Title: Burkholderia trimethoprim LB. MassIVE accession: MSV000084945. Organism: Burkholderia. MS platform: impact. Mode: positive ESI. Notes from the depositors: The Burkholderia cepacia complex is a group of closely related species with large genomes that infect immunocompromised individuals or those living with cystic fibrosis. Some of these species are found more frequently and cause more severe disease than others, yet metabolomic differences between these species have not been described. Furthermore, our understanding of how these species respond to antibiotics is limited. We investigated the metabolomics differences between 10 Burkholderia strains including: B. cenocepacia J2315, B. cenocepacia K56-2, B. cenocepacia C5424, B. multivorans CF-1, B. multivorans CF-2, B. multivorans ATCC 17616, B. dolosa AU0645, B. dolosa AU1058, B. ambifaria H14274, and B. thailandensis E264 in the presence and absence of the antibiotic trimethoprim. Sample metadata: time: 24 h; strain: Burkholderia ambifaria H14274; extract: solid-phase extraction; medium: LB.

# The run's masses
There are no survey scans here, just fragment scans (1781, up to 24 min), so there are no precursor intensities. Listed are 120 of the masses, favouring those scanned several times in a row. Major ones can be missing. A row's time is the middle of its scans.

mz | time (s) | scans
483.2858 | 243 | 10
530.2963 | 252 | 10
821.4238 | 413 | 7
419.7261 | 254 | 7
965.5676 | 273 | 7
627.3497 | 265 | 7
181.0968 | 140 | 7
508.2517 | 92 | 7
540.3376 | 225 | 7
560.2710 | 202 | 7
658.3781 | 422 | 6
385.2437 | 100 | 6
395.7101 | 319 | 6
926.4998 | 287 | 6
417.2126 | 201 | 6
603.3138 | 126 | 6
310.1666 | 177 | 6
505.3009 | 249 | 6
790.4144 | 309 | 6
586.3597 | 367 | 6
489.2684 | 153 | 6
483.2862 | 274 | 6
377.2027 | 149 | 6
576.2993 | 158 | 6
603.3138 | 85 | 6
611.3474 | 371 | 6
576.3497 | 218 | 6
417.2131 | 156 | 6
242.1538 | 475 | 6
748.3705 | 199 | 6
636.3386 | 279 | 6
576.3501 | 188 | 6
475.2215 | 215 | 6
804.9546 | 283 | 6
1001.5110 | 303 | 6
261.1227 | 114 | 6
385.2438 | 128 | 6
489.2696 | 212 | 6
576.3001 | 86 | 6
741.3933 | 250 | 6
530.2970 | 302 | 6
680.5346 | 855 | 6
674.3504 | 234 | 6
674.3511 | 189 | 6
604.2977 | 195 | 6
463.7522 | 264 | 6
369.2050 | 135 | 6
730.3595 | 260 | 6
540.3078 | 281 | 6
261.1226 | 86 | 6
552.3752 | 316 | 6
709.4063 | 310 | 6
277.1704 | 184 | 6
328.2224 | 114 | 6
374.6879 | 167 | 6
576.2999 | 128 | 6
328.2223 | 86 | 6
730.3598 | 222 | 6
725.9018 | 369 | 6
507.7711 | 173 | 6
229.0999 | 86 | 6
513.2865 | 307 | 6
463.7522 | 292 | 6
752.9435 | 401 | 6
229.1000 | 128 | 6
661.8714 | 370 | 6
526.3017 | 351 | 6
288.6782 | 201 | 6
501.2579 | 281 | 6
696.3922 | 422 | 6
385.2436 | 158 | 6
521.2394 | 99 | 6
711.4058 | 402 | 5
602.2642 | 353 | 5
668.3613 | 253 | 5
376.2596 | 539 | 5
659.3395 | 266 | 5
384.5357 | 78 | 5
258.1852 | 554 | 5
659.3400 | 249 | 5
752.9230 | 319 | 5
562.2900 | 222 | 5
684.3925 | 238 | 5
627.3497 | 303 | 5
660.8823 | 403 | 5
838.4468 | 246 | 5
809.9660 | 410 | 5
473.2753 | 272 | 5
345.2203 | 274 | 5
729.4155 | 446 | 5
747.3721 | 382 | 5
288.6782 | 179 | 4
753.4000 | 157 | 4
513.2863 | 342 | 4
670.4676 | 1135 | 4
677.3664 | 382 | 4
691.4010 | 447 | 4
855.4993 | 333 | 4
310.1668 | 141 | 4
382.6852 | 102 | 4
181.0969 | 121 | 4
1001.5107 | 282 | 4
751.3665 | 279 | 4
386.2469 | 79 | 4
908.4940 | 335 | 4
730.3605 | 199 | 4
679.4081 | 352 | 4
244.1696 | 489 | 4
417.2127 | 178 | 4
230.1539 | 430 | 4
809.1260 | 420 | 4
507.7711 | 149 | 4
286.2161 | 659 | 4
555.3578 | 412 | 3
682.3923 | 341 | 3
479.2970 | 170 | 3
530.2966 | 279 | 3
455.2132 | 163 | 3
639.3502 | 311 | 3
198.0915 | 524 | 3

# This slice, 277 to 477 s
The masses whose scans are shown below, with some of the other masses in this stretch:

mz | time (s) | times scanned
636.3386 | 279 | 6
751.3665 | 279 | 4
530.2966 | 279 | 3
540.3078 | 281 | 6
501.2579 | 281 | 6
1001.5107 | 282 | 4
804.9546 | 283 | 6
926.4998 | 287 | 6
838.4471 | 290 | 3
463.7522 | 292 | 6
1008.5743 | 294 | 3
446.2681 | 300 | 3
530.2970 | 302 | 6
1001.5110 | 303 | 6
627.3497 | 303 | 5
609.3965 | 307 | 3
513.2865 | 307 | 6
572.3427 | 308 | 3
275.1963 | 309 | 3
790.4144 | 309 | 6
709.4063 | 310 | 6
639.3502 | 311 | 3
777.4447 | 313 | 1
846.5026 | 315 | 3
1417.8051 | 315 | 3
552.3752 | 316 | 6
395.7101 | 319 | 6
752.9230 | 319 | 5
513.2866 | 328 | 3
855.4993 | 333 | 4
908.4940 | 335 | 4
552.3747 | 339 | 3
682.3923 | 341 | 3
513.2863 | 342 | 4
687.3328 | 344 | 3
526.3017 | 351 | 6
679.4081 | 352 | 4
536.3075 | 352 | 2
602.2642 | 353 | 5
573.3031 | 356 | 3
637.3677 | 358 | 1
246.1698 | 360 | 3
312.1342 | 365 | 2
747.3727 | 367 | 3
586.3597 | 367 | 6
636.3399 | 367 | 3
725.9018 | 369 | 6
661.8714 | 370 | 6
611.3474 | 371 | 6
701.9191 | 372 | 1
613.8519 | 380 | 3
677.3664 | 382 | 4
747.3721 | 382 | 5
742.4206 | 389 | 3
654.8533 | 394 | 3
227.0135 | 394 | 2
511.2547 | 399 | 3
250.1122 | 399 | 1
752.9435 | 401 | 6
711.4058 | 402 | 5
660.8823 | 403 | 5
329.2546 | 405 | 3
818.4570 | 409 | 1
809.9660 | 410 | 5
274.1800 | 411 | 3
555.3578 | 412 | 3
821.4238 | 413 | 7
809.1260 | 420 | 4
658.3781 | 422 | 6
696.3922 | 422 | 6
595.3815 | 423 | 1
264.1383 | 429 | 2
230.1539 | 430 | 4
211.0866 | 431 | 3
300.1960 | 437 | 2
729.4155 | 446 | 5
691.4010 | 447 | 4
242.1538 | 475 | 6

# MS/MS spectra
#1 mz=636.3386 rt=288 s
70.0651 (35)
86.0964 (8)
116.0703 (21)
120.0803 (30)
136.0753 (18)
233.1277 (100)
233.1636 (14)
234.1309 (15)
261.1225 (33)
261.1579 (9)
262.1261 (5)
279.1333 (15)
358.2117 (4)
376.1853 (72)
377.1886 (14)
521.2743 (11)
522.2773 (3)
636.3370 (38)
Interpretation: Likely formula C34H45N5O7 ([M+H]+, ion C34H46N5O7+).
Chance of each structure for C34H45N5O7 [M+H]+: 7% CCC(C)C(NC(=O)C(N)Cc1ccccc1)C(=O)N1CCCC1C(=O)NC(Cc1ccc(O)cc1)C(=O)N1CCCC1C(=O)O (in silico); 3% CC(C)CC(NC(=O)C(N)Cc1ccccc1)C(=O)N1CCCC1C(=O)NC(Cc1ccc(O)cc1)C(=O)N1CCCC1C(=O)O (in silico); 90% not listed
Annotated peaks: 70.0651 = C4H8N+; 86.0964 = C5H12N+; 116.0703 = C5H10NO2+; 120.0803 = C8H10N+; 136.0753 = C8H10NO+; 233.1277 = C13H17N2O2+; 261.1225 = C14H17N2O3+; 279.1333 = C14H19N2O4+; 358.2117 = C20H28N3O3+; 376.1853 = C19H26N3O5+; 521.2743 = C29H37N4O5+ (C5H9NO2 lost); 636.3370 = C34H46N5O7+ (precursor)

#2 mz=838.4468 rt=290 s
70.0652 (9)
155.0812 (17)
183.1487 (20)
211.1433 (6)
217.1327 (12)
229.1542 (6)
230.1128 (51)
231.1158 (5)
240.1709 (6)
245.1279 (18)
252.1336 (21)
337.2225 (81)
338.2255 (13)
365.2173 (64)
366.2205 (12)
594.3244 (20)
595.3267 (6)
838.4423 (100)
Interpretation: Likely formula C41H59N9O10 ([M+H]+, ion C41H60N9O10+). Likely class: Peptidomimetics.
Chance of each structure for C41H59N9O10 [M+H]+: 43% CCC(C)C(NC(=O)C1CCCN1C(=O)CNC(=O)C1CCCN1C(=O)C(Cc1ccccc1)NC(=O)C1CCCN1)C(=O)N1CCCC1C(=O)NC(CC(N)=O)C(=O)O; 3% CC(C)CC(NC(=O)C1CCCN1C(=O)CNC(=O)C1CCCN1C(=O)C(Cc1ccccc1)NC(=O)C1CCCN1)C(=O)N1CCCC1C(=O)NC(CC(N)=O)C(=O)O (in silico); 54% not listed
Annotated peaks: 70.0652 = C4H8N+; 155.0812 = C7H11N2O2+; 211.1433 = C11H19N2O2+; 217.1327 = C13H17N2O+; 230.1128 = C9H16N3O4+; 240.1709 = C12H22N3O2+; 245.1279 = C14H17N2O2+; 252.1336 = C12H18N3O3+; 838.4423 = C41H60N9O10+ (precursor)

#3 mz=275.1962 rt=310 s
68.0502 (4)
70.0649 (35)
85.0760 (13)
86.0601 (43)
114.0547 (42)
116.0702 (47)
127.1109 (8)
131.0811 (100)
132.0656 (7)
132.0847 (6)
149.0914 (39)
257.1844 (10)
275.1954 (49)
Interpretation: The ion is C13H27N2O4+. Likely class: Carboxylic acids and derivatives.
Annotated peaks: 68.0502 = C4H6N+; 70.0649 = C4H8N+; 85.0760 = C4H9N2+ (C9H18O4 lost); 86.0601 = C4H8NO+ (C9H19NO3 lost); 114.0547 = C5H8NO2+ (C8H19NO2 lost); 116.0702 = C5H10NO2+ (C8H17NO2 lost); 127.1109 = C8H15O+ (C5H12N2O3 lost); 131.0811 = C5H11N2O2+ (C8H16O2 lost); 132.0656 = C5H10NO3+ (C8H17NO lost); 149.0914 = C5H13N2O3+ (C8H14O lost); 257.1844 = C13H25N2O3+ (H2O lost); 275.1954 = C13H27N2O4+ (precursor)

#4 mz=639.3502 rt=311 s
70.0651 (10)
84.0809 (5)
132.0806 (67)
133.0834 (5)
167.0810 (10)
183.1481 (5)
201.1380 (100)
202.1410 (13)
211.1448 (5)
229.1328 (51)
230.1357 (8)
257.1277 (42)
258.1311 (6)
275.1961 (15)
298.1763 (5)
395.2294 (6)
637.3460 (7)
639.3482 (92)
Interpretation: Likely formula C33H46N6O7 ([M+H]+, ion C33H47N6O7+).
Annotated peaks: 70.0651 = C4H8N+; 84.0809 = C5H10N+; 132.0806 = C9H10N+; 167.0810 = C8H11N2O2+; 201.1380 = C13H17N2+; 211.1448 = C11H19N2O2+; 229.1328 = C14H17N2O+; 257.1277 = C15H17N2O2+; 298.1763 = C14H24N3O4+; 395.2294 = C19H31N4O5+

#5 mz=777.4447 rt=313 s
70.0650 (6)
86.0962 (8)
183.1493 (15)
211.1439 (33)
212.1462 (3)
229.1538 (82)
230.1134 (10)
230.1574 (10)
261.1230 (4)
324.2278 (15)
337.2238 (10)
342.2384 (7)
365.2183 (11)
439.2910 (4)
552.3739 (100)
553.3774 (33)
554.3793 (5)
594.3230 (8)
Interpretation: Fragments with one fitting formula: 86.0962 C5H12N+, 70.0650 C4H8N+. No confident formula. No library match.

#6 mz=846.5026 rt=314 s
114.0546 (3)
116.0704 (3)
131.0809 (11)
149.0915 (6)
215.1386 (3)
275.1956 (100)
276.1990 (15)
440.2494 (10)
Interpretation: Fragments with one fitting formula: 149.0915 C5H13N2O3+, 131.0809 C5H11N2O2+. No confident formula. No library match.

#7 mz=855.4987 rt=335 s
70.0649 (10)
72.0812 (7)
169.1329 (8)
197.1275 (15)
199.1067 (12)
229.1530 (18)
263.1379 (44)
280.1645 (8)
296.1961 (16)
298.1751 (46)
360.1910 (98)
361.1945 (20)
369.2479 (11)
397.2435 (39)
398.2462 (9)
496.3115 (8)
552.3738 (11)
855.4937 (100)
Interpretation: Likely formula C43H66N8O10 ([M+H]+, ion C43H67N8O10+). Likely class: Polypeptides.
Chance of each structure for C43H66N8O10 [M+H]+: 46% CC(C)C(NC(=O)C(NC(=O)C1CCCN1C(=O)C(N)C(C)O)C(C)C)C(=O)NC(C(=O)N1CCCC1C(=O)N1CCCC1C(=O)NC(Cc1ccccc1)C(=O)O)C(C)C; 54% not listed
Annotated peaks: 70.0649 = C4H8N+; 72.0812 = C4H10N+; 169.1329 = C9H17N2O+; 197.1275 = C10H17N2O2+; 199.1067 = C9H15N2O3+; 263.1379 = C14H19N2O3+; 280.1645 = C14H22N3O3+; 296.1961 = C15H26N3O3+; 298.1751 = C14H24N3O4+; 855.4937 = C43H67N8O10+ (precursor)

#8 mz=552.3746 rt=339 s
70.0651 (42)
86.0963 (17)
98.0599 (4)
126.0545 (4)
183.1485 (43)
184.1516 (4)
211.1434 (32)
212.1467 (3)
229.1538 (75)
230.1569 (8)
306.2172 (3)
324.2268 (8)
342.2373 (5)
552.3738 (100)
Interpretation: Likely formula C28H49N5O6 ([M+H]+, ion C28H50N5O6+). Likely class: Carboxylic acids and derivatives.
Chance of each structure for C28H49N5O6 [M+H]+: 23% CC(C)CC(N)C(=O)N1CCCC1C(=O)NC(CC(C)C)C(=O)N1CCCC1C(=O)NC(CC(C)C)C(=O)O; 8% CCC(C)C(N)C(=O)N1CCCC1C(=O)NC(C(=O)N1CCCC1C(=O)NC(C(=O)O)C(C)CC)C(C)CC (in silico); 69% not listed
Annotated peaks: 70.0651 = C4H8N+; 86.0963 = C5H12N+; 98.0599 = C5H8NO+; 126.0545 = C6H8NO2+; 211.1434 = C11H19N2O2+; 306.2172 = C17H28N3O2+; 324.2268 = C17H30N3O3+; 342.2373 = C17H32N3O4+; 552.3738 = C28H50N5O6+ (precursor)

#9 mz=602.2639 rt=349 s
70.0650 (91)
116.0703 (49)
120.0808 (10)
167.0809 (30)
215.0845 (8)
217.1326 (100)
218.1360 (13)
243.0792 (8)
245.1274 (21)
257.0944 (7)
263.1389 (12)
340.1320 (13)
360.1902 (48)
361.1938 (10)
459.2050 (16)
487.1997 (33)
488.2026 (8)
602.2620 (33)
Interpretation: Likely formula C29H39N5O7S ([M+H]+, ion C29H40N5O7S+). Likely class: Polypeptides.
Chance of each structure for C29H39N5O7S [M+H]+: 17% CSCCC(NC(=O)C1CCC(=O)N1)C(=O)N1CCCC1C(=O)NC(Cc1ccccc1)C(=O)N1CCCC1C(=O)O (in silico); 83% not listed
Annotated peaks: 70.0650 = C4H8N+; 116.0703 = C5H10NO2+; 120.0808 = C8H10N+; 167.0809 = C8H11N2O2+; 217.1326 = C13H17N2O+; 245.1274 = C14H17N2O2+; 263.1389 = C14H19N2O3+; 340.1320 = C15H22N3O4S+; 459.2050 = C23H31N4O4S+ (C6H9NO3 lost); 602.2620 = C29H40N5O7S+ (precursor)

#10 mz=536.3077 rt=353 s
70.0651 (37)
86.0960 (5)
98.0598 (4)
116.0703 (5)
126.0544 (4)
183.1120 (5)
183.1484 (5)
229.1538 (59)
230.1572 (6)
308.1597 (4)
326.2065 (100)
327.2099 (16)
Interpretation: Likely formula C26H41N5O7 ([M+H]+, ion C26H42N5O7+). Likely class: Polypeptides.
Chance of each structure for C26H41N5O7 [M+H]+: 8% CC(C)CC(NC(=O)C1CCCN1C(=O)C1CCCN1C(=O)C(NC(=O)C1CCC(=O)N1)C(C)C)C(=O)O (in silico); 5% CCC(C)C(NC(=O)C1CCCN1C(=O)C1CCCN1C(=O)C(NC(=O)C1CCC(=O)N1)C(C)C)C(=O)O (in silico); 87% not listed
Annotated peaks: 70.0651 = C4H8N+; 86.0960 = C5H12N+; 116.0703 = C5H10NO2+; 126.0544 = C6H8NO2+; 183.1120 = C9H15N2O2+; 308.1597 = C15H22N3O4+; 326.2065 = C16H28N3O4+

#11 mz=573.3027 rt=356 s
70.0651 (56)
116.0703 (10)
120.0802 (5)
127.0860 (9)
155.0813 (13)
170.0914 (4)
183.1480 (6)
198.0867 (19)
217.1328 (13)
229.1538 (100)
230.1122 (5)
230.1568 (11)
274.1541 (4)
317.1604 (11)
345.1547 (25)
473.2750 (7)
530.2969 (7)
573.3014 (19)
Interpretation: Likely formula C28H40N6O7 ([M+H]+, ion C28H41N6O7+).
Annotated peaks: 70.0651 = C4H8N+; 116.0703 = C5H10NO2+; 120.0802 = C8H10N+; 127.0860 = C6H11N2O+; 155.0813 = C7H11N2O2+; 170.0914 = C7H12N3O2+; 198.0867 = C8H12N3O3+; 217.1328 = C13H17N2O+; 274.1541 = C15H20N3O2+; 345.1547 = C17H21N4O4+; 473.2750 = C25H37N4O5+ (C3H4N2O2 lost); 530.2969 = C27H40N5O6+ (HNCO lost); 573.3014 = C28H41N6O7+ (precursor)

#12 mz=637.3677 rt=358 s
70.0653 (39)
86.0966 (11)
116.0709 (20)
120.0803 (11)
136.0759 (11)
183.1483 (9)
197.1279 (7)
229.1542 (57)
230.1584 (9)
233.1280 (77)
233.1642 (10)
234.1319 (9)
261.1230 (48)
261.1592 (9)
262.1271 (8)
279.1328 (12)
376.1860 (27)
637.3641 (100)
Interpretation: Fragments with one fitting formula: 136.0759 C8H10NO+, 120.0803 C8H10N+, 116.0709 C5H10NO2+, 86.0966 C5H12N+, 70.0653 C4H8N+. Often a marker: 70.0653 (proline immonium); isomers are possible. No confident formula. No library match.

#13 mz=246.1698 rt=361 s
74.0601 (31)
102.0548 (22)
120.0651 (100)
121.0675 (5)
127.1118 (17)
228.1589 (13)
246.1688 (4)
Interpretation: The ion is C12H24NO4+. Likely class: Carboxylic acids and derivatives.
Annotated peaks: 74.0601 = C3H8NO+ (C9H16O3 lost); 102.0548 = C4H8NO2+ (C8H16O2 lost); 120.0651 = C4H10NO3+ (C8H14O lost); 127.1118 = C8H15O+ (C4H9NO3 lost); 228.1589 = C12H22NO3+ (H2O lost); 246.1688 = C12H24NO4+ (precursor)

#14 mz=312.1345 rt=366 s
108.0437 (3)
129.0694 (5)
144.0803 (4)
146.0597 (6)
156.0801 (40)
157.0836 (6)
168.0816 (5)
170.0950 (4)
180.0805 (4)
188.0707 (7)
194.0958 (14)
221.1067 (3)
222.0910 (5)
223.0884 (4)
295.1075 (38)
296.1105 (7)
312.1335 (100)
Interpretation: The ion is C17H18N3O3+.
Annotated peaks: 108.0437 = C6H6NO+; 129.0694 = C10H9+ (C7H9N3O3 lost); 144.0803 = C10H10N+ (C7H8N2O3 lost); 146.0597 = C9H8NO+ (C8H10N2O2 lost); 156.0801 = C11H10N+ (C6H8N2O3 lost); 180.0805 = C13H10N+ (C4H8N2O3 lost); 188.0707 = C11H10NO2+ (C6H8N2O lost); 194.0958 = C14H12N+ (C3H6N2O3 lost); 221.1067 = C15H13N2+ (C2H5NO3 lost); 222.0910 = C15H12NO+ (C2H6N2O2 lost); 295.1075 = C17H15N2O3+ (NH3 lost); 312.1335 = C17H18N3O3+ (precursor)

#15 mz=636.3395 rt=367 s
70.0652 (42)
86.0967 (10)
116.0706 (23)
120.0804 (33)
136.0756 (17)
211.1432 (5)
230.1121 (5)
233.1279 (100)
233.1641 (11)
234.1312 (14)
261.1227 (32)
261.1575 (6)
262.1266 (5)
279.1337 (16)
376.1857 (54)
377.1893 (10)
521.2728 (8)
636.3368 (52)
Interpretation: Likely formula C34H45N5O7 ([M+H]+, ion C34H46N5O7+).
Chance of each structure for C34H45N5O7 [M+H]+: 7% CCC(C)C(NC(=O)C(N)Cc1ccccc1)C(=O)N1CCCC1C(=O)NC(Cc1ccc(O)cc1)C(=O)N1CCCC1C(=O)O (in silico); 3% CC(C)CC(NC(=O)C(N)Cc1ccccc1)C(=O)N1CCCC1C(=O)NC(Cc1ccc(O)cc1)C(=O)N1CCCC1C(=O)O (in silico); 90% not listed
Annotated peaks: 70.0652 = C4H8N+; 86.0967 = C5H12N+; 116.0706 = C5H10NO2+; 120.0804 = C8H10N+; 136.0756 = C8H10NO+; 211.1432 = C11H19N2O2+; 230.1121 = C9H16N3O4+; 233.1279 = C13H17N2O2+; 233.1641 = C14H21N2O+; 261.1227 = C14H17N2O3+; 279.1337 = C14H19N2O4+; 376.1857 = C19H26N3O5+; 521.2728 = C29H37N4O5+ (C5H9NO2 lost); 636.3368 = C34H46N5O7+ (precursor)

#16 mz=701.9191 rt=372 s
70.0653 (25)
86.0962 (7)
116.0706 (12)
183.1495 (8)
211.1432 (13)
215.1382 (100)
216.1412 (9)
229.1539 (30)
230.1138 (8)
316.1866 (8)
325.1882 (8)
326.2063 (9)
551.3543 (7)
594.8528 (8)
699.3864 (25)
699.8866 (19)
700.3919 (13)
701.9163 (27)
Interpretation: Fragments with one fitting formula: 116.0706 C5H10NO2+, 86.0962 C5H12N+, 70.0653 C4H8N+. Often a marker: 70.0653 (proline immonium); isomers are possible. No confident formula. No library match.

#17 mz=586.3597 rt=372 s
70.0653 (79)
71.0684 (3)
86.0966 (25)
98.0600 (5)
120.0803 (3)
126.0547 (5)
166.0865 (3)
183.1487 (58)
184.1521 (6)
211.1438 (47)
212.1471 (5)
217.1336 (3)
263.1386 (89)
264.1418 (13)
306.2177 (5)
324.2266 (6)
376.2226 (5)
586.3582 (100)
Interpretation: Likely formula C31H47N5O6 ([M+H]+, ion C31H48N5O6+).
Chance of each structure for C31H47N5O6 [M+H]+: 27% CC(C)CC(N)C(=O)N1CCCC1C(=O)NC(CC(C)C)C(=O)N1CCCC1C(=O)NC(Cc1ccccc1)C(=O)O; 6% CCC(C)C(NC(=O)C1CCCN1C(=O)C(N)CC(C)C)C(=O)N1CCCC1C(=O)NC(Cc1ccccc1)C(=O)O (in silico); 3% CCC(C)C(N)C(=O)N1CCCC1C(=O)NC(CC(C)C)C(=O)N1CCCC1C(=O)NC(Cc1ccccc1)C(=O)O (in silico); 64% not listed
Annotated peaks: 70.0653 = C4H8N+; 86.0966 = C5H12N+; 98.0600 = C5H8NO+; 126.0547 = C6H8NO2+; 211.1438 = C11H19N2O2+; 263.1386 = C14H19N2O3+; 306.2177 = C17H28N3O2+; 324.2266 = C17H30N3O3+; 376.2226 = C20H30N3O4+; 586.3582 = C31H48N5O6+ (precursor)

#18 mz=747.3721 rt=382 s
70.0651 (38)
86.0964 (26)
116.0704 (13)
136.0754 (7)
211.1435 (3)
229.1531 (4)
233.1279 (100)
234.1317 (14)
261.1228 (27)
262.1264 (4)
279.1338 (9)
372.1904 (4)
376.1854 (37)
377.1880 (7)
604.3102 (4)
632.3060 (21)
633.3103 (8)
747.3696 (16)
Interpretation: Likely formula C39H50N6O9 ([M+H]+, ion C39H51N6O9+). Likely class: Polypeptides.
Chance of each structure for C39H50N6O9 [M+H]+: 16% CC(C)CC(NC(=O)C(Cc1ccccc1)NC(=O)C1CCC(=O)N1)C(=O)N1CCCC1C(=O)NC(Cc1ccc(O)cc1)C(=O)N1CCCC1C(=O)O (in silico); 84% not listed
Annotated peaks: 70.0651 = C4H8N+; 86.0964 = C5H12N+; 116.0704 = C5H10NO2+; 136.0754 = C8H10NO+; 233.1279 = C13H17N2O2+; 261.1228 = C14H17N2O3+; 376.1854 = C19H26N3O5+; 632.3060 = C34H42N5O7+ (C5H9NO2 lost); 747.3696 = C39H51N6O9+ (precursor)

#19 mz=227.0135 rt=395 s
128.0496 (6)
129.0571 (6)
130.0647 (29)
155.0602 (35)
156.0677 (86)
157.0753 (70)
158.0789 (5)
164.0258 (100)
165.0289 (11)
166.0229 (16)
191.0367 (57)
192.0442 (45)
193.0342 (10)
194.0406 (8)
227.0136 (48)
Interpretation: Likely formula C10H8Cl2N2 ([M+H]+, ion C10H9Cl2N2+).
Chance of each structure for C10H8Cl2N2 [M+H]+: 61% aminopyrrolnitrin, Nc1c(Cl)cccc1-c1c[nH]cc1Cl; 39% not listed
Annotated peaks: 128.0496 = C9H6N+ (CH3Cl2N lost); 130.0647 = C9H8N+ (CHCl2N lost); 157.0753 = C10H9N2+ (Cl2 lost); 164.0258 = C9H7ClN+ (CH2ClN lost); 191.0367 = C10H8ClN2+ (HCl lost); 192.0442 = C10H9ClN2+•; 227.0136 = C10H9Cl2N2+ (precursor)

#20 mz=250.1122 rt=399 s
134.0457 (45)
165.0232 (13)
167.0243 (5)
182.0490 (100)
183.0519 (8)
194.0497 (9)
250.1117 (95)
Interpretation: The ion is C11H16N5S+. Likely class: Imidazopyrimidines.
Annotated peaks: 134.0457 = C5H4N5+ (C6H12S lost); 165.0232 = C6H5N4S+ (C5H11N lost); 182.0490 = C6H8N5S+ (C5H8 lost); 194.0497 = C7H8N5S+ (C4H8 lost); 250.1117 = C11H16N5S+ (precursor)

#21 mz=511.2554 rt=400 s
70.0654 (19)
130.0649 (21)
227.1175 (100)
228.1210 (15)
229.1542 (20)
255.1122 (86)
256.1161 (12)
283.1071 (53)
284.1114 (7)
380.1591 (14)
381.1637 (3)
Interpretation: Likely formula C27H34N4O6 ([M+H]+, ion C27H35N4O6+).
Annotated peaks: 70.0654 = C4H8N+; 130.0649 = C9H8N+; 227.1175 = C14H15N2O+; 255.1122 = C15H15N2O2+; 283.1071 = C16H15N2O3+; 380.1591 = C21H22N3O4+ (C6H13NO2 lost)

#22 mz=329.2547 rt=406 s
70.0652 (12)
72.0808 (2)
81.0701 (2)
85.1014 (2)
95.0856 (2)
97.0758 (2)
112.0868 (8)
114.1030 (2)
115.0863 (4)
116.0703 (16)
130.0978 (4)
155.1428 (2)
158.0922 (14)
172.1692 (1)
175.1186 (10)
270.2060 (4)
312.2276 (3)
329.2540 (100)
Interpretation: Level 2: C10:0 N-Acyl Arginine | C16H32N4O3 | [M+H]+ | CCCCCCCCCC(=O)NC(CCCN=C(N)N)C(=O)O.
Annotated peaks: 70.0652 = C4H8N+; 72.0808 = C4H10N+; 81.0701 = C6H9+; 85.1014 = C6H13+ from *CCCCCC; 95.0856 = C7H11+; 97.0758 = C5H9N2+; 112.0868 = C5H10N3+; 114.1030 = C5H12N3+; 115.0863 = C5H11N2O+; 116.0703 = C5H10NO2+; 130.0978 = C5H12N3O+ (C11H21NO2 lost); 155.1428 = C10H19O+ from *C(=O)CCCCCCCCC; 158.0922 = C6H12N3O2+ from *C(CCCN=C(N)N)C(=O)O; 172.1692 = C10H22NO+ from *NC(=O)CCCCCCCCC; 175.1186 = C6H15N4O2+ from *NC(CCCN=C(N)N)C(=O)O; 270.2060 = C15H28NO3+ from *CCCC(NC(=O)CCCCCCCCC)C(=O)O; 312.2276 = C16H30N3O3+ (NH3 lost); 329.2540 = C16H33N4O3+ (precursor)

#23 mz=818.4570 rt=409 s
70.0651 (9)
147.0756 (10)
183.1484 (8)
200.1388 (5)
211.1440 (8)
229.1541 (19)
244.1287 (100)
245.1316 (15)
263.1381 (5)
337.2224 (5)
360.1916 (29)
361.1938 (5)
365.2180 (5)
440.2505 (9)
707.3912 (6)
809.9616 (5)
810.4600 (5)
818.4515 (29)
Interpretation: Fragments with one fitting formula: 147.0756 C5H11N2O3+, 70.0651 C4H8N+. No confident formula. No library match.

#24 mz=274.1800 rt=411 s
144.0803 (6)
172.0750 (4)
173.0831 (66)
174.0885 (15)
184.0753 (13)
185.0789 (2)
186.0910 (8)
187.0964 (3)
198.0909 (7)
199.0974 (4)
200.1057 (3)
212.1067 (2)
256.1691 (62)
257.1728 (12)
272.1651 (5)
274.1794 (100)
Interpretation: Likely formula C17H23NO2 ([M+H]+, ion C17H24NO2+). Likely class: Quinolines and derivatives.
Chance of each structure for C17H23NO2 [M+H]+: 10% Cc1c(CCCCCCCO)[nH]c2ccccc2c1=O (in silico); 3% Cc1c(CCCCCC(C)O)[nH]c2ccccc2c1=O (in silico); 87% not listed
Annotated peaks: 144.0803 = C10H10N+ (C7H14O2 lost); 172.0750 = C11H10NO+ (C6H14O lost); 173.0831 = C11H11NO+•; 186.0910 = C12H12NO+ (C5H12O lost); 200.1057 = C13H14NO+ (C4H10O lost); 256.1691 = C17H22NO+ (H2O lost); 274.1794 = C17H24NO2+ (precursor)

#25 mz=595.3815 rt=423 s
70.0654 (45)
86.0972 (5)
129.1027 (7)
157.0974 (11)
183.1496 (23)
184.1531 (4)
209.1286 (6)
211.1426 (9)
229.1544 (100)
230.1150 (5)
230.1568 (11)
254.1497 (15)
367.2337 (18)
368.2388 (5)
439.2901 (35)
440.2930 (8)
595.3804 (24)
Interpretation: Likely formula C29H50N6O7 ([M+H]+, ion C29H51N6O7+).
Annotated peaks: 70.0654 = C4H8N+; 86.0972 = C5H12N+; 129.1027 = C6H13N2O+; 157.0974 = C7H13N2O2+; 209.1286 = C11H17N2O2+; 254.1497 = C12H20N3O3+; 367.2337 = C18H31N4O4+; 439.2901 = C22H39N4O5+ (C7H12N2O2 lost); 595.3804 = C29H51N6O7+ (precursor)

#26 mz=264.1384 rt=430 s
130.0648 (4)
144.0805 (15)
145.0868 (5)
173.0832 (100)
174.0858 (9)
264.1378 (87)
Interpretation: Ion formula probably C18H18NO+.
Chance of each structure for C18H17NO [M+H]+: 30% 3-methyl-2-(2-phenylethyl)-1H-quinolin-4-one, Cc1c(CCc2ccccc2)[nH]c2ccccc2c1=O; 70% not listed
Annotated peaks: 130.0648 = C9H8N+ (C9H10O lost); 144.0805 = C10H10N+ (C8H8O lost); 173.0832 = C11H11NO+•; 264.1378 = C18H18NO+ (precursor)

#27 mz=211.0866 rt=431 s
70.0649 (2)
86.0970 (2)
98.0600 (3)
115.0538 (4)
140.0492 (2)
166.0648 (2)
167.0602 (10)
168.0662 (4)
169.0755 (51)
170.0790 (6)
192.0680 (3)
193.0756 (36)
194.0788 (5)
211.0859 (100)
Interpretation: [M+H]+, C13H10N2O, CC(=O)c1nccc2c1[nH]c1ccccc12, 1-acetyl beta carboline [level 2]. Belongs to Alkaloids and derivatives > Harmala alkaloids.
Annotated peaks: 166.0648 = C12H8N+ (CH3NO lost); 167.0602 = C11H7N2+ (C2H4O lost); 169.0755 = C11H9N2+ (C2H2O lost); 193.0756 = C13H9N2+ (H2O lost); 211.0859 = C13H11N2O+ (precursor)

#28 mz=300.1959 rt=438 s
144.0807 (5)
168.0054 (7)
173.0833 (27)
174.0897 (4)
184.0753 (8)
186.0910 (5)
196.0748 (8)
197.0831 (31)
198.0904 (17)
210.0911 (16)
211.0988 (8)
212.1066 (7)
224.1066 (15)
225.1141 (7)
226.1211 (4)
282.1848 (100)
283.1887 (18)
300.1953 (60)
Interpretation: Likely formula C19H25NO2 ([M+H]+, ion C19H26NO2+). Likely class: Quinolines and derivatives.
Annotated peaks: 144.0807 = C10H10N+ (C9H16O2 lost); 173.0833 = C11H11NO+•; 184.0753 = C12H10NO+ (C7H16O lost); 186.0910 = C12H12NO+ (C7H14O lost); 197.0831 = C13H11NO+•; 198.0904 = C13H12NO+ (C6H14O lost); 212.1066 = C14H14NO+ (C5H12O lost); 282.1848 = C19H24NO+ (H2O lost); 300.1953 = C19H26NO2+ (precursor)

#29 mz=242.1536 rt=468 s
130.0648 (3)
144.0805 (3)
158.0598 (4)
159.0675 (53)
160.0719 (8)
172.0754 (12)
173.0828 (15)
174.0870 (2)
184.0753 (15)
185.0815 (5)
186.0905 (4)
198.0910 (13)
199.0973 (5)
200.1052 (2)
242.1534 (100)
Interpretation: The ion is C16H20NO+. Likely class: Quinolines and derivatives.
Annotated peaks: 130.0648 = C9H8N+ (C7H12O lost); 144.0805 = C10H10N+ (C6H10O lost); 158.0598 = C10H8NO+ (C6H12 lost); 159.0675 = C10H9NO+•; 172.0754 = C11H10NO+ (C5H10 lost); 173.0828 = C11H11NO+•; 184.0753 = C12H10NO+ (C4H10 lost); 186.0905 = C12H12NO+ (C4H8 lost); 198.0910 = C13H12NO+ (C3H8 lost); 242.1534 = C16H20NO+ (precursor)

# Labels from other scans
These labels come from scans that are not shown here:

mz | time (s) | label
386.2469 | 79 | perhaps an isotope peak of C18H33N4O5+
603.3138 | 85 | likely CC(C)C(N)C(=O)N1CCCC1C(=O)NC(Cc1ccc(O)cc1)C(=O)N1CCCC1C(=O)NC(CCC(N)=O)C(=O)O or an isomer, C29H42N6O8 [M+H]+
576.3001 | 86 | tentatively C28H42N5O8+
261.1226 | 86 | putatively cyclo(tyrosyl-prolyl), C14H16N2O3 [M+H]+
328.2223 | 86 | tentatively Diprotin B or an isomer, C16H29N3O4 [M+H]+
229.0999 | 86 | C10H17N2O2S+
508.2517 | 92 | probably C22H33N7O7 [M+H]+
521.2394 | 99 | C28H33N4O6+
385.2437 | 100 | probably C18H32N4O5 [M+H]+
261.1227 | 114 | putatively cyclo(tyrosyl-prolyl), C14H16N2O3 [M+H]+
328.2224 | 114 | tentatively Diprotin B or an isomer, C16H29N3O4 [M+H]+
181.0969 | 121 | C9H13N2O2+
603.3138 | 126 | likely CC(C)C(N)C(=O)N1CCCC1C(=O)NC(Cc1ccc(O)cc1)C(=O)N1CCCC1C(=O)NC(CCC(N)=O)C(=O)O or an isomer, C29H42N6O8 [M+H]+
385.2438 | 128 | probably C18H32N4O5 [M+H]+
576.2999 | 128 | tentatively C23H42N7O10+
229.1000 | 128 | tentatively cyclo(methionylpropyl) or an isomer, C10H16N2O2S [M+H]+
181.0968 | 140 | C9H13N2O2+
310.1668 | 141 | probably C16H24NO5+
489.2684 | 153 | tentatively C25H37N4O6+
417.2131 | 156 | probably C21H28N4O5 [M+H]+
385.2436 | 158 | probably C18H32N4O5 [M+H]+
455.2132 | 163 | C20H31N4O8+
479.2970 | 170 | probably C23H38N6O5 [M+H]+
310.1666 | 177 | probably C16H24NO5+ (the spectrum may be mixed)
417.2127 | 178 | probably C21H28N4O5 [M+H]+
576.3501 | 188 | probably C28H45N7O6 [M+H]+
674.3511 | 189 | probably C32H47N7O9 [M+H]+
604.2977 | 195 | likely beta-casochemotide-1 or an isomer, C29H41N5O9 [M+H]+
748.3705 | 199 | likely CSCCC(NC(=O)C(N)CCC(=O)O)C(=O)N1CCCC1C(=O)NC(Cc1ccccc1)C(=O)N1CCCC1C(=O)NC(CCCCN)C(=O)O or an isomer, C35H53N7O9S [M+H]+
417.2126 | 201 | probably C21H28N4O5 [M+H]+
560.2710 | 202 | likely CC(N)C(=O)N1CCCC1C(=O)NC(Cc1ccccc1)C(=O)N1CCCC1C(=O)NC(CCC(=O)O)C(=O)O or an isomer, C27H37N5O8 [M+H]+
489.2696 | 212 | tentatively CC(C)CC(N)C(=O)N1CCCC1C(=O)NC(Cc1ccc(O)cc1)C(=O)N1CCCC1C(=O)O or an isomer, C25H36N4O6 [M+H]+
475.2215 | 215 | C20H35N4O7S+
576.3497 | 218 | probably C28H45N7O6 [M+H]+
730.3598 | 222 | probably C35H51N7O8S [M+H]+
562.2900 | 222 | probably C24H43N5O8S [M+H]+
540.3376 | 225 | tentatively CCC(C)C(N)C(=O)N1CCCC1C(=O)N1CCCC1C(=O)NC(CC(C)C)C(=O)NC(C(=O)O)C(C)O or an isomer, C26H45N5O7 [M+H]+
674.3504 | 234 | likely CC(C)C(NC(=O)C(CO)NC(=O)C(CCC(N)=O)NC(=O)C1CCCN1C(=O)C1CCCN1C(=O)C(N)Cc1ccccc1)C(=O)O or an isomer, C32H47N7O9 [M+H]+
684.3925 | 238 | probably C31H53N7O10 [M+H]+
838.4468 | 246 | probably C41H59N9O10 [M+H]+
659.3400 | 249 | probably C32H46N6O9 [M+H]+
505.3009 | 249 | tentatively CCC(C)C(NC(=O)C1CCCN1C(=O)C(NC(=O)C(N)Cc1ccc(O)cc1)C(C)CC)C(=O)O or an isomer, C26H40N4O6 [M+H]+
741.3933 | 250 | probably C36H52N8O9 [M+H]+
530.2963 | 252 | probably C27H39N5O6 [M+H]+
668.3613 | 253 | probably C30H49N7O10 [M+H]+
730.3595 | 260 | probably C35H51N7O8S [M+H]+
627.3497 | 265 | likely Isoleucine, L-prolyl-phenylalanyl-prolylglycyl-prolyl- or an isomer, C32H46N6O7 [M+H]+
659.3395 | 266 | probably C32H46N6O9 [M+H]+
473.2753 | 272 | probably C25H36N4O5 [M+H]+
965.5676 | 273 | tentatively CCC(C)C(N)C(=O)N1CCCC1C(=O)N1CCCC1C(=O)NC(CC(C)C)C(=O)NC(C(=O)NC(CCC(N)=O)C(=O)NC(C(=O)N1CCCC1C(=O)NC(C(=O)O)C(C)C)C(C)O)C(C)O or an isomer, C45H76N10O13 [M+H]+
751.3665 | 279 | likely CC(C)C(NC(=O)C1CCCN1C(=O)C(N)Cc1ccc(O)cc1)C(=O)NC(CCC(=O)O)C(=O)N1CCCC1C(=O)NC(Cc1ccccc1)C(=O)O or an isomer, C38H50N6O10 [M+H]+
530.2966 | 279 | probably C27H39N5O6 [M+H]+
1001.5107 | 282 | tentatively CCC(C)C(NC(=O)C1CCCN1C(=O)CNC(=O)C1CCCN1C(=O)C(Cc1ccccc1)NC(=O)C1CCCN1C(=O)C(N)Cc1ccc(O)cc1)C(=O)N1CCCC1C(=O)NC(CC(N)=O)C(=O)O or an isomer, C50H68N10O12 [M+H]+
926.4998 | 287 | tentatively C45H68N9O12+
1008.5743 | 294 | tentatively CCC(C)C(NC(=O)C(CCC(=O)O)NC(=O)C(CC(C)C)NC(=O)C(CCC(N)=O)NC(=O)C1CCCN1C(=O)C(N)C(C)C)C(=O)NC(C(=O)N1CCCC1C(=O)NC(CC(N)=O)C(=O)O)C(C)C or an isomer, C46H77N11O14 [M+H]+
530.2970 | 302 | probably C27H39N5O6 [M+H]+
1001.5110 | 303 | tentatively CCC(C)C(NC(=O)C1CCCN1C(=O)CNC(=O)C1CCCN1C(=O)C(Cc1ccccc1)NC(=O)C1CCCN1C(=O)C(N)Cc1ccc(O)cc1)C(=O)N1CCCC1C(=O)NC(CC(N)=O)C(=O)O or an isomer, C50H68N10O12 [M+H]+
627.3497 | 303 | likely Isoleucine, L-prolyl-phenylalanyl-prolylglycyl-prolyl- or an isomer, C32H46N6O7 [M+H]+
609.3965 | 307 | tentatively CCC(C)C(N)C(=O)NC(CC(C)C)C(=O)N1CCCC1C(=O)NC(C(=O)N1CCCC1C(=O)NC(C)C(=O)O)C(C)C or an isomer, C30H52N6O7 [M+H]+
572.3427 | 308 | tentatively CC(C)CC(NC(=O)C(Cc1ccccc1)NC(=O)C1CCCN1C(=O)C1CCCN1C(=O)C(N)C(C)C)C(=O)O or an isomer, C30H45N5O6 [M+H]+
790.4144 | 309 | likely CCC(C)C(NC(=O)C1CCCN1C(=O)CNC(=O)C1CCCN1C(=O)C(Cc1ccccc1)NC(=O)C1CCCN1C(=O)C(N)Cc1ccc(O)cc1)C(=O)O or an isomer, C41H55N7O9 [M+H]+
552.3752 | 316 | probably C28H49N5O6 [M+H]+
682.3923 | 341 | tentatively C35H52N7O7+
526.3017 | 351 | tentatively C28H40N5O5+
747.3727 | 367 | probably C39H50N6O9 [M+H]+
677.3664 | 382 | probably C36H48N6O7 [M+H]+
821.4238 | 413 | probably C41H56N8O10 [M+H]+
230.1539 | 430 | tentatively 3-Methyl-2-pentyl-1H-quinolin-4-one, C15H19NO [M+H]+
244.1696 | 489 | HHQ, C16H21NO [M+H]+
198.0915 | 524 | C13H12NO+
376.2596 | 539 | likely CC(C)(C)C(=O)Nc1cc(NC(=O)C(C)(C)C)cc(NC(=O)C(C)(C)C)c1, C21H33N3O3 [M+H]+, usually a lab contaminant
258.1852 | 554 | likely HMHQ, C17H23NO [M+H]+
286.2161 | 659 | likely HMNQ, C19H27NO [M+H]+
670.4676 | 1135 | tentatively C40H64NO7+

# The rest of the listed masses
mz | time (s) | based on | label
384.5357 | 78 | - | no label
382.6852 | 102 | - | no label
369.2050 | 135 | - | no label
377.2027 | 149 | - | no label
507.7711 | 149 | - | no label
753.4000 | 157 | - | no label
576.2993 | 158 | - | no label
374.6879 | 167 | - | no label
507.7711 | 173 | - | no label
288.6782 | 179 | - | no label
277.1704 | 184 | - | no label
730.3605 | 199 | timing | probably [M+H-H2O]+ of the molecule that gives 748.3705 (C35H53N7O9S)
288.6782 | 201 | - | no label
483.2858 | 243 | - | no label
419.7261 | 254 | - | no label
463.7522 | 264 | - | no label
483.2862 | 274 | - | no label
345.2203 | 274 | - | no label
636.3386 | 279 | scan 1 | probably C34H45N5O7 [M+H]+
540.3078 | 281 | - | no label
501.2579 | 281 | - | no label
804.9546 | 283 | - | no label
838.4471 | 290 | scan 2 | probably C41H59N9O10 [M+H]+
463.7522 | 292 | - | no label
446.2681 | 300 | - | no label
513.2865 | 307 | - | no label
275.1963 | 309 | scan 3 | C13H27N2O4+
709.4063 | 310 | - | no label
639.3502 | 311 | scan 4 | probably C33H46N6O7 [M+H]+
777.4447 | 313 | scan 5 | no label
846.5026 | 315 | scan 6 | no label
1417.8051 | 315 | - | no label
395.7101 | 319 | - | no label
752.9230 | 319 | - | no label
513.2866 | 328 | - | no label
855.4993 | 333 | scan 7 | probably C43H66N8O10 [M+H]+
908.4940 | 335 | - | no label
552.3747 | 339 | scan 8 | probably C28H49N5O6 [M+H]+
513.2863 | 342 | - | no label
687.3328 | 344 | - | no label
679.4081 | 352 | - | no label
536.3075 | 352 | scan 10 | probably C26H41N5O7 [M+H]+
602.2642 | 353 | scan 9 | probably C29H39N5O7S [M+H]+
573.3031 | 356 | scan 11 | probably C28H40N6O7 [M+H]+
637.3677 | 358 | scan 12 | no label
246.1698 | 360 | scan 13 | C12H24NO4+
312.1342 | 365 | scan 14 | C17H18N3O3+
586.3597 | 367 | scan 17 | probably C31H47N5O6 [M+H]+
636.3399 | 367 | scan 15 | probably C34H45N5O7 [M+H]+
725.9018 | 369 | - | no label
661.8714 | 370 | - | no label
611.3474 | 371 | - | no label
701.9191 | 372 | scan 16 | no label
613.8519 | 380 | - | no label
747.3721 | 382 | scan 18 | probably C39H50N6O9 [M+H]+
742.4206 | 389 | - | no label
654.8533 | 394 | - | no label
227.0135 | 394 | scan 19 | probably C10H8Cl2N2 [M+H]+
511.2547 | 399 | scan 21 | probably C27H34N4O6 [M+H]+
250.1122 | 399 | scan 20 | C11H16N5S+
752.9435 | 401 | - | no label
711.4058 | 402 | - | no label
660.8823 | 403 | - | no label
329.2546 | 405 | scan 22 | putatively C10:0 N-Acyl Arginine, C16H32N4O3 [M+H]+
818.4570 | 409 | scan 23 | no label
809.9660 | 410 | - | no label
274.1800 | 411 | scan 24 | probably C17H23NO2 [M+H]+
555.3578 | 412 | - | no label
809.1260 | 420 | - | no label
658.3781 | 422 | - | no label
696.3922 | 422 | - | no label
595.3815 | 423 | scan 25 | probably C29H50N6O7 [M+H]+
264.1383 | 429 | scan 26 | tentatively C18H18NO+
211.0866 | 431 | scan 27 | putatively 1-acetyl beta carboline, C13H10N2O [M+H]+
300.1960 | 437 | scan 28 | probably C19H25NO2 [M+H]+
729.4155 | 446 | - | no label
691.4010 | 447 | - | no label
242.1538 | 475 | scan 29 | C16H20NO+
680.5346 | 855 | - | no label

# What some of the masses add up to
- At 199 s, 2 masses probably come from one molecule, likely CSCCC(NC(=O)C(N)CCC(=O)O)C(=O)N1CCCC1C(=O)NC(Cc1ccccc1)C(=O)N1CCCC1C(=O)NC(CCCCN)C(=O)O or an isomer (C35H53N7O9S): 748.3705 [M+H]+ and 730.3605 [M+H-H2O]+.